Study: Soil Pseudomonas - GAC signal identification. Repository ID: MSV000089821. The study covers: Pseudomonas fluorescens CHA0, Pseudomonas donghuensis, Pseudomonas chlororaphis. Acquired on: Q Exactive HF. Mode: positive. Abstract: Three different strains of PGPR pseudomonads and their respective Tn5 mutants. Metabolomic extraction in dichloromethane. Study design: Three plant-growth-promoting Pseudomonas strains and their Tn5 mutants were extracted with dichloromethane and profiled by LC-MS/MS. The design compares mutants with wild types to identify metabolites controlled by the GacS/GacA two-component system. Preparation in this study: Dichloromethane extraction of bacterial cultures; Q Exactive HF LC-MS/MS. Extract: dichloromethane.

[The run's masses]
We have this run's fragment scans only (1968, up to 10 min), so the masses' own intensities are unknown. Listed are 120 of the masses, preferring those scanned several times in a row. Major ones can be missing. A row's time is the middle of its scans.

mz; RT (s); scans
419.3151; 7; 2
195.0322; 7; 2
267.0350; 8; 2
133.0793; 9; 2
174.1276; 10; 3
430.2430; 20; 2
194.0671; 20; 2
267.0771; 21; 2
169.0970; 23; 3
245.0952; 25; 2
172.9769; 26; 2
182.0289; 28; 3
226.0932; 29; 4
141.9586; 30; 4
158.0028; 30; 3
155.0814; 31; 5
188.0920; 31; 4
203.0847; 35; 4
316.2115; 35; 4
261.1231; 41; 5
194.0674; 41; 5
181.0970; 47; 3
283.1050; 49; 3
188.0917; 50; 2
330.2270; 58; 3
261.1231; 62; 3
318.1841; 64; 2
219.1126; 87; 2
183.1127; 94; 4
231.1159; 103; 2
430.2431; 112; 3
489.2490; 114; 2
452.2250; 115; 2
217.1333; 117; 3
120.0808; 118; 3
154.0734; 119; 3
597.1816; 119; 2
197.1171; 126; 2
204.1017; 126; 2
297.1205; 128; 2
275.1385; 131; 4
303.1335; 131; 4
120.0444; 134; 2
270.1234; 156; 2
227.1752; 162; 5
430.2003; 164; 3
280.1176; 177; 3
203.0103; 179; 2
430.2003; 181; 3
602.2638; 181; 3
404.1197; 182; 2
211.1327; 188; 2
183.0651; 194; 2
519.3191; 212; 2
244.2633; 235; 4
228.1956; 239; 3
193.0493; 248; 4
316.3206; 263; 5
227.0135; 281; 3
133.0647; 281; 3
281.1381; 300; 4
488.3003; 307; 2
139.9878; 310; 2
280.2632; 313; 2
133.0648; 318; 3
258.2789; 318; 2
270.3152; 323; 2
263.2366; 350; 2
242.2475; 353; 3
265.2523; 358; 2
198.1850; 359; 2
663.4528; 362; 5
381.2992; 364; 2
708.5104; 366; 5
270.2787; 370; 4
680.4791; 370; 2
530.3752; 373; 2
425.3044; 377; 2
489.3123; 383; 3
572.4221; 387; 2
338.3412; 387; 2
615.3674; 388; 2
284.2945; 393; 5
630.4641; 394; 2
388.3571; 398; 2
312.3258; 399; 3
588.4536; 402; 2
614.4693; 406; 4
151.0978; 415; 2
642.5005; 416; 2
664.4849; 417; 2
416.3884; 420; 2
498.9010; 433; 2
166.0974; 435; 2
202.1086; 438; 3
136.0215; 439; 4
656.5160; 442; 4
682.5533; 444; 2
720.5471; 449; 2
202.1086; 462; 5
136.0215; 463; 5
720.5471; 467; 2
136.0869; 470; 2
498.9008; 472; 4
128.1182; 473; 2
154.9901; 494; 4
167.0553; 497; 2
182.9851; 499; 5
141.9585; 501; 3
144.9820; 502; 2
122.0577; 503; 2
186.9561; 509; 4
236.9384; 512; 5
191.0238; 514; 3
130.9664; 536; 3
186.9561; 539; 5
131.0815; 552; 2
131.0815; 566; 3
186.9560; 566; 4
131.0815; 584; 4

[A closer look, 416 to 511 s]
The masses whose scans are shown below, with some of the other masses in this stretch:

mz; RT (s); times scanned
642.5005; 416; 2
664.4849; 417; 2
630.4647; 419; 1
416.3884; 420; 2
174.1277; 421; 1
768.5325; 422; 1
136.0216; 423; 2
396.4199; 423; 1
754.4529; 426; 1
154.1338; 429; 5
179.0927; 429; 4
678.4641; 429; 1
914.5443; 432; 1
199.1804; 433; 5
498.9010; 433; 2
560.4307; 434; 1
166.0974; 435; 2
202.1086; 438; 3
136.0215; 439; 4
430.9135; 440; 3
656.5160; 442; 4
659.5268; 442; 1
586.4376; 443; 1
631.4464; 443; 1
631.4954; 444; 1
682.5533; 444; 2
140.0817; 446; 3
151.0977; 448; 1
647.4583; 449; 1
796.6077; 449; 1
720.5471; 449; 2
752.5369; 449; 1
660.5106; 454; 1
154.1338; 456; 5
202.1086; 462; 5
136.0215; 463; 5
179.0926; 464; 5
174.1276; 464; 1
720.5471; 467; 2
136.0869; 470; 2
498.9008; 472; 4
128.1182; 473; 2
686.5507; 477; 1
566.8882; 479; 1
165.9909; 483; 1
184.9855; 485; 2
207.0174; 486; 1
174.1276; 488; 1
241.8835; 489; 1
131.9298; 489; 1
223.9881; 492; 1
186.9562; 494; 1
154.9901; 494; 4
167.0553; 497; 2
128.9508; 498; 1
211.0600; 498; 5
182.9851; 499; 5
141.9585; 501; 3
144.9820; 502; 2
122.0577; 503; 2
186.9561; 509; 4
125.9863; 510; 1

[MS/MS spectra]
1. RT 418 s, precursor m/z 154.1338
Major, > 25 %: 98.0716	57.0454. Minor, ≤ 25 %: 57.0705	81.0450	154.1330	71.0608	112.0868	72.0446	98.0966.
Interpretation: C8H16N3+; most likely C8H15N3 as [M+H]+. No structure assigned.
Peaks:
  57.0454 C2H5N2+ (loss of C6H11N)
  57.0705 C4H9+ (loss of C4H7N3)
  81.0450 C4H5N2+ (loss of C4H11N)
  98.0716 C4H8N3+ (loss of C4H8)
  154.1330 precursor

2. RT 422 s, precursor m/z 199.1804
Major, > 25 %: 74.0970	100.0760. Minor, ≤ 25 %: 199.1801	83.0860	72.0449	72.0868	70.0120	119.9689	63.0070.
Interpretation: C11H23N2O+; most likely C11H22N2O as [M+H]+. No structure assigned. Class: Organic carbonic acids and derivatives.
Peaks:
  72.0449 C3H6NO+
  74.0970 C4H12N+
  83.0860 C6H11+
  100.0760 C5H10NO+ (loss of C6H13N)
  199.1801 precursor
Candidates for C11H22N2O [M+H]+, with the chance of each:
  3-cyclohexyl-1,1-diethylurea, CCN(CC)C(=O)NC1CCCCC1 0.20
  other 0.80

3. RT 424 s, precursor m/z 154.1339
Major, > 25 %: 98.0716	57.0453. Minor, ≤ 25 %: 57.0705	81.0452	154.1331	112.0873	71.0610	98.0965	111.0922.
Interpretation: C8H16N3+; most likely C8H15N3 as [M+H]+. No structure assigned.
Peaks:
  57.0453 C2H5N2+ (loss of C6H11N)
  57.0705 C4H9+ (loss of C4H7N3)
  81.0452 C4H5N2+ (loss of C4H11N)
  98.0716 C4H8N3+ (loss of C4H8)
  154.1331 precursor

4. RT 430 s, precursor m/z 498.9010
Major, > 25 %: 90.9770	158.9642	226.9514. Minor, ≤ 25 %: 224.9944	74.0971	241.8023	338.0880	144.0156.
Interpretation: Reads as salt cluster ion.

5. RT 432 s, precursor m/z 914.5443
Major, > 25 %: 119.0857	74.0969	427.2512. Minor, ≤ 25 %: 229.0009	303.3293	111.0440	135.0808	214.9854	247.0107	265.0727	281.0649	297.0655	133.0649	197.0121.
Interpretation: Small ions: 135.0808 C9H11O+, 119.0857 C9H11+, 111.0440 C6H7O2+, 74.0969 C4H12N+.

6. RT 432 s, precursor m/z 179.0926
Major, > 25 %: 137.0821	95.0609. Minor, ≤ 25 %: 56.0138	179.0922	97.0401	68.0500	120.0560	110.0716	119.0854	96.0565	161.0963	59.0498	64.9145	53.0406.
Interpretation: C8H11N4O+; most likely C8H10N4O as [M+H]+. No structure assigned.
Peaks:
  56.0138 C2H2NO+
  68.0500 C4H6N+
  95.0609 C5H7N2+ (loss of C3H4N2O)
  97.0401 C4H5N2O+ (loss of C4H6N2)
  110.0716 C5H8N3+ (loss of C3H3NO)
  120.0560 C6H6N3+ (loss of C2H5NO)
  137.0821 C6H9N4+ (loss of C2H2O)
  179.0922 precursor

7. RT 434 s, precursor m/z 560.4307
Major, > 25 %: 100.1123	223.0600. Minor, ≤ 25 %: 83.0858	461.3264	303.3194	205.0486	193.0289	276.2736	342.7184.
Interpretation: Small ions: 100.1123 C6H14N+, 83.0858 C6H11+.

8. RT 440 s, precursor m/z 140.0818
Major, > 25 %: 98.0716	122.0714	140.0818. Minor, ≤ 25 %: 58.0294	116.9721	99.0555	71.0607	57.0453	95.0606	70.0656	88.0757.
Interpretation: C6H10N3O+; most likely C6H9N3O as [M+H]+. No structure assigned. Class: Organonitrogen compounds.
Peaks:
  57.0453 C2H5N2+ (loss of C4H5NO)
  58.0294 C2H4NO+ (loss of C4H6N2)
  71.0607 C3H7N2+ (loss of C3H3NO)
  95.0606 C5H7N2+ (loss of CH3NO)
  98.0716 C4H8N3+ (loss of C2H2O)
  99.0555 C4H7N2O+ (loss of C2H3N)
  122.0714 C6H8N3+ (loss of H2O)
  140.0818 precursor
Candidates for C6H9N3O [M+H]+, with the chance of each:
  N-(1-methylpyrazol-4-yl)acetamide, CC(=O)Nc1cnn(C)c1 0.07
  N-(2-methyl-1H-imidazol-5-yl)acetamide, CC(=O)Nc1cnc(C)[nH]1 0.06
  other 0.87

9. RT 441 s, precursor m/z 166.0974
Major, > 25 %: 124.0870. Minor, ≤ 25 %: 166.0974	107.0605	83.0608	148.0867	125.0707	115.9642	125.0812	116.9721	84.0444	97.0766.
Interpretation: Ion formula C8H12N3O+; adduct and structure open.
Peaks:
  83.0608 C4H7N2+ (loss of C4H5NO)
  107.0605 C6H7N2+ (loss of C2H5NO)
  124.0870 C6H10N3+ (loss of C2H2O)
  125.0707 C6H9N2O+ (loss of C2H3N)
  148.0867 C8H10N3+ (loss of H2O)
  166.0974 precursor

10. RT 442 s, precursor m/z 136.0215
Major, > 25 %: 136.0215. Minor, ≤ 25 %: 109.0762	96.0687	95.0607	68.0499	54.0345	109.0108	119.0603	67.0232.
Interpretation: Tentative composition C7H6NS+.

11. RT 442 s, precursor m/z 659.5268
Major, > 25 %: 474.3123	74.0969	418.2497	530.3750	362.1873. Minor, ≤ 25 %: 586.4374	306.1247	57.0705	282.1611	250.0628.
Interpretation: Ranked ion formulas (unconfirmed): C40H72N2O3P+, score 0.16. Small ions: 74.0969 C4H12N+.

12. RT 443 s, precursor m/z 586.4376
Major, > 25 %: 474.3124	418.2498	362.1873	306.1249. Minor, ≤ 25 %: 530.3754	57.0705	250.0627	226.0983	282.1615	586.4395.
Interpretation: C36H61NO3P+; most likely C36H60NO3P as [M+H]+. No structure assigned.
Peaks:
  57.0705 C4H9+
  250.0627 C12H13NO3P+
  306.1249 C16H21NO3P+
  362.1873 C20H29NO3P+
  418.2498 C24H37NO3P+
  474.3124 C28H45NO3P+
  530.3754 C32H53NO3P+ (loss of C4H8)
  586.4395 precursor
Candidates for C36H60NO3P [M+H]+, with the chance of each:
  CCCCN(CCCC)P(=O)(Oc1ccc(C(C)(C)C)cc1C(C)(C)C)Oc1ccc(C(C)(C)C)cc1C(C)(C)C (in silico) 0.11
  CC(C)(C)c1cc(C(C)(C)C)c(OP(N)(=O)Oc2c(C(C)(C)C)cc(C(C)(C)C)cc2C(C)(C)C)c(C(C)(C)C)c1 (in silico) 0.03
  other 0.86

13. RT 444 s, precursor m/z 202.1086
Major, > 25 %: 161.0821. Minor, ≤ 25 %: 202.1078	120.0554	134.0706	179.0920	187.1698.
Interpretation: Ion formula C10H12N5+; adduct and structure open.
Peaks:
  120.0554 C6H6N3+ (loss of C4H6N2)
  134.0706 C7H8N3+ (loss of C3H4N2)
  161.0821 C8H9N4+ (loss of C2H3N)
  202.1078 precursor

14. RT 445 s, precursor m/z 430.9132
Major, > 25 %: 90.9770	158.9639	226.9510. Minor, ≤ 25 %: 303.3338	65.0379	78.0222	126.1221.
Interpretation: Reads as salt cluster ion.

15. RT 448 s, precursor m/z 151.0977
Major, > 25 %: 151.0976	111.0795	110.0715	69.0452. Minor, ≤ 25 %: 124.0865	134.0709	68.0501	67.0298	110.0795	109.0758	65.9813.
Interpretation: Ion formula C7H11N4+; adduct and structure open.
Peaks:
  67.0298 C3H3N2+ (loss of C4H8N2)
  68.0501 C4H6N+ (loss of C3H5N3)
  69.0452 C3H5N2+ (loss of C4H6N2)
  109.0758 C6H9N2+ (loss of CH2N2)
  110.0715 C5H8N3+ (loss of C2H3N)
  124.0865 C6H10N3+ (loss of HCN)
  134.0709 C7H8N3+ (loss of NH3)
  151.0976 precursor

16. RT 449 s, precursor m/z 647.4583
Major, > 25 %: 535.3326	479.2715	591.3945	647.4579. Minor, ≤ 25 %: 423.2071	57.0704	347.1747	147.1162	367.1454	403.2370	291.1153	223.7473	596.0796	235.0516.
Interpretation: Likely Irgafos 168, CC(C)(C)c1ccc(OP(Oc2ccc(C(C)(C)C)cc2C(C)(C)C)Oc2ccc(C(C)(C)C)cc2C(C)(C)C)c(C(C)(C)C)c1 (C42H63O3P, [M+H]+).
Peaks:
  57.0704 C4H9+ from *C(C)(C)C
  147.1162 C11H15+
  235.0516 C12H12O3P+
  291.1153 C16H20O3P+
  367.1454 C22H24O3P+
  479.2715 C30H40O3P+
  535.3326 C34H48O3P+
  647.4579 precursor
Candidates for C42H63O3P [M+H]+, with the chance of each:
  Irgafos 168, CC(C)(C)c1ccc(OP(Oc2ccc(C(C)(C)C)cc2C(C)(C)C)Oc2ccc(C(C)(C)C)cc2C(C)(C)C)c(C(C)(C)C)c1 0.78
  other 0.22

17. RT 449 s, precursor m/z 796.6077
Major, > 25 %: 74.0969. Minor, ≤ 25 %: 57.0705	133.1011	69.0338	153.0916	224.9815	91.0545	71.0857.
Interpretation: Small ions: 133.1011 C10H13+, 74.0969 C4H12N+.

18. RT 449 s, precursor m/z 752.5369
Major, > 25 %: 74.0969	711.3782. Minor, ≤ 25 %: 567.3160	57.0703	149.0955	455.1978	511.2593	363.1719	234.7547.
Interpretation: Small ions: 74.0969 C4H12N+, 57.0703 C4H9+.

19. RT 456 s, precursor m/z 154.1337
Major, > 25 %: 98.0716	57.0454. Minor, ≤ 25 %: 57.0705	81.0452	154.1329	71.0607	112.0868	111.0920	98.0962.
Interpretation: C8H16N3+; most likely C8H15N3 as [M+H]+. No structure assigned.
Peaks:
  57.0454 C2H5N2+ (loss of C6H11N)
  57.0705 C4H9+ (loss of C4H7N3)
  81.0452 C4H5N2+ (loss of C4H11N)
  98.0716 C4H8N3+ (loss of C4H8)
  154.1329 precursor

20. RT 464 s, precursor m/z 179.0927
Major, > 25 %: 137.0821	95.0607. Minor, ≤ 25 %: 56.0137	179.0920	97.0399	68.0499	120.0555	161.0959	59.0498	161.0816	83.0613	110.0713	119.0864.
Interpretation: Ion formula C8H11N4O+; adduct and structure open.
Peaks:
  56.0137 C2H2NO+
  59.0498 C3H7O+
  68.0499 C4H6N+
  95.0607 C5H7N2+ (loss of C3H4N2O)
  97.0399 C4H5N2O+ (loss of C4H6N2)
  120.0555 C6H6N3+ (loss of C2H5NO)
  137.0821 C6H9N4+ (loss of C2H2O)
  179.0920 precursor

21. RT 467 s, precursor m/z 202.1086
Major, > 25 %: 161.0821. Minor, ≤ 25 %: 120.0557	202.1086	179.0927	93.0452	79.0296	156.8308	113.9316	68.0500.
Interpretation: Ion formula C10H12N5+; adduct and structure open.
Peaks:
  68.0500 C4H6N+
  79.0296 C4H3N2+
  93.0452 C5H5N2+
  120.0557 C6H6N3+ (loss of C4H6N2)
  161.0821 C8H9N4+ (loss of C2H3N)
  202.1086 precursor

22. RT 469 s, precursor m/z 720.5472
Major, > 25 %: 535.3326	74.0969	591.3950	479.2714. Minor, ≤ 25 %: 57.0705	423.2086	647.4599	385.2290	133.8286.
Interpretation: Ranked ion formulas (unconfirmed): C46H75NO3P+, score 0.16. Small ions: 74.0969 C4H12N+.

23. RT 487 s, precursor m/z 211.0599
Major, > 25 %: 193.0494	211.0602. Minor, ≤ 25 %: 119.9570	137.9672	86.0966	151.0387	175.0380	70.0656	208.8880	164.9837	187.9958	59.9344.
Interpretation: Precursor loses H2O to 193.0494, C2H4O2 to 151.0387. Small ions: 151.0387 C8H7O3+.

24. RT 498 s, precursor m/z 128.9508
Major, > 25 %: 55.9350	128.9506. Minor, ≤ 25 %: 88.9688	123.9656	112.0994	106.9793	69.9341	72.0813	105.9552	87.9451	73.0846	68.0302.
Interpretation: Reads as inorganic or metal-containing ion.

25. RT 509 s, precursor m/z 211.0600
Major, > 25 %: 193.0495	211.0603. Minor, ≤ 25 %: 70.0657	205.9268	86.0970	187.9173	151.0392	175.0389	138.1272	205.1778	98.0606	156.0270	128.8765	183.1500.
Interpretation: Precursor loses H2O to 193.0495, C2H4O2 to 151.0392.

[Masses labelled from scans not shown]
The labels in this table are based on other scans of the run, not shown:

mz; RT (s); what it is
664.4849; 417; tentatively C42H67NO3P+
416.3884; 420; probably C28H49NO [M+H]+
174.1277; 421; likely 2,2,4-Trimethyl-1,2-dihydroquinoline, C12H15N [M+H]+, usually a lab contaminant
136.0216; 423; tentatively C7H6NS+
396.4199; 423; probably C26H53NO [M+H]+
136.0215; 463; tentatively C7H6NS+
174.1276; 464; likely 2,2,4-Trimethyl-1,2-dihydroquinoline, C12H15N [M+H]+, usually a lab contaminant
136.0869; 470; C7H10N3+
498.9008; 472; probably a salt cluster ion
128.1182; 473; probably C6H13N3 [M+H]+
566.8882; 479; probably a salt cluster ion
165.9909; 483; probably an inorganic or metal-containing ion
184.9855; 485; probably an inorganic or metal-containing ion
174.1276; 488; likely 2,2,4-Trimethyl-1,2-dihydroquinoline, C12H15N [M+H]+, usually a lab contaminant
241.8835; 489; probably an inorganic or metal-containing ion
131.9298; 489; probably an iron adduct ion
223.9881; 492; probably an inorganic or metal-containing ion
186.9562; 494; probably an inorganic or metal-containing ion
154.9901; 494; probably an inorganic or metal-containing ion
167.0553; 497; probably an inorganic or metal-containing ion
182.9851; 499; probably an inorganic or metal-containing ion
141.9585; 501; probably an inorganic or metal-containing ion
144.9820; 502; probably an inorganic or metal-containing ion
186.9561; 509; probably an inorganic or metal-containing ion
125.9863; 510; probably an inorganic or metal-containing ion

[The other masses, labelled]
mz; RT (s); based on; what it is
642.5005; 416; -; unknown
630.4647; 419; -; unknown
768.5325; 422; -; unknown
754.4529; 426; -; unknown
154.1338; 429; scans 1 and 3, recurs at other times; probably C8H15N3 [M+H]+ (perhaps background, or a peak's tail)
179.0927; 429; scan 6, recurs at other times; probably C8H10N4O [M+H]+ (perhaps background, or a peak's tail)
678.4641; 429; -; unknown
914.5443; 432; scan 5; unknown
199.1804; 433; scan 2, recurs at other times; probably C11H22N2O [M+H]+ (perhaps background, or a peak's tail)
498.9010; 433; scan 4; probably a salt cluster ion
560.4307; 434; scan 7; unknown
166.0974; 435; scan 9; C8H12N3O+
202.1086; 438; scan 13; C10H12N5+
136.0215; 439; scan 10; tentatively C7H6NS+
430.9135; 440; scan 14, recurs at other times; probably a salt cluster ion (perhaps background, or a peak's tail)
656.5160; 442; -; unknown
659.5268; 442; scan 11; unknown
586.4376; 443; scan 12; probably C36H60NO3P [M+H]+
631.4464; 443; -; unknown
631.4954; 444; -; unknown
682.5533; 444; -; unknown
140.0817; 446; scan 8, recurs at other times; probably C6H9N3O [M+H]+ (perhaps background, or a peak's tail)
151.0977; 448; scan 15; C7H11N4+
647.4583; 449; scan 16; likely Irgafos 168, C42H63O3P [M+H]+, usually a lab contaminant
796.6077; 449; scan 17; unknown
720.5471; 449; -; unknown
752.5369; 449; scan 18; unknown
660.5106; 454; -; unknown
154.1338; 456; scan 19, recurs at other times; probably C8H15N3 [M+H]+ (perhaps background, or a peak's tail)
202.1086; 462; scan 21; C10H12N5+
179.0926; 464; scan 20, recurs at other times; C8H11N4O+ (perhaps background, or a peak's tail)
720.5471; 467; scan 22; unknown
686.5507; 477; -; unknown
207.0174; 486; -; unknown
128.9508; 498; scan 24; probably an inorganic or metal-containing ion
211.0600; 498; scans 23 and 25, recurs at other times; unknown (perhaps background, or a peak's tail)
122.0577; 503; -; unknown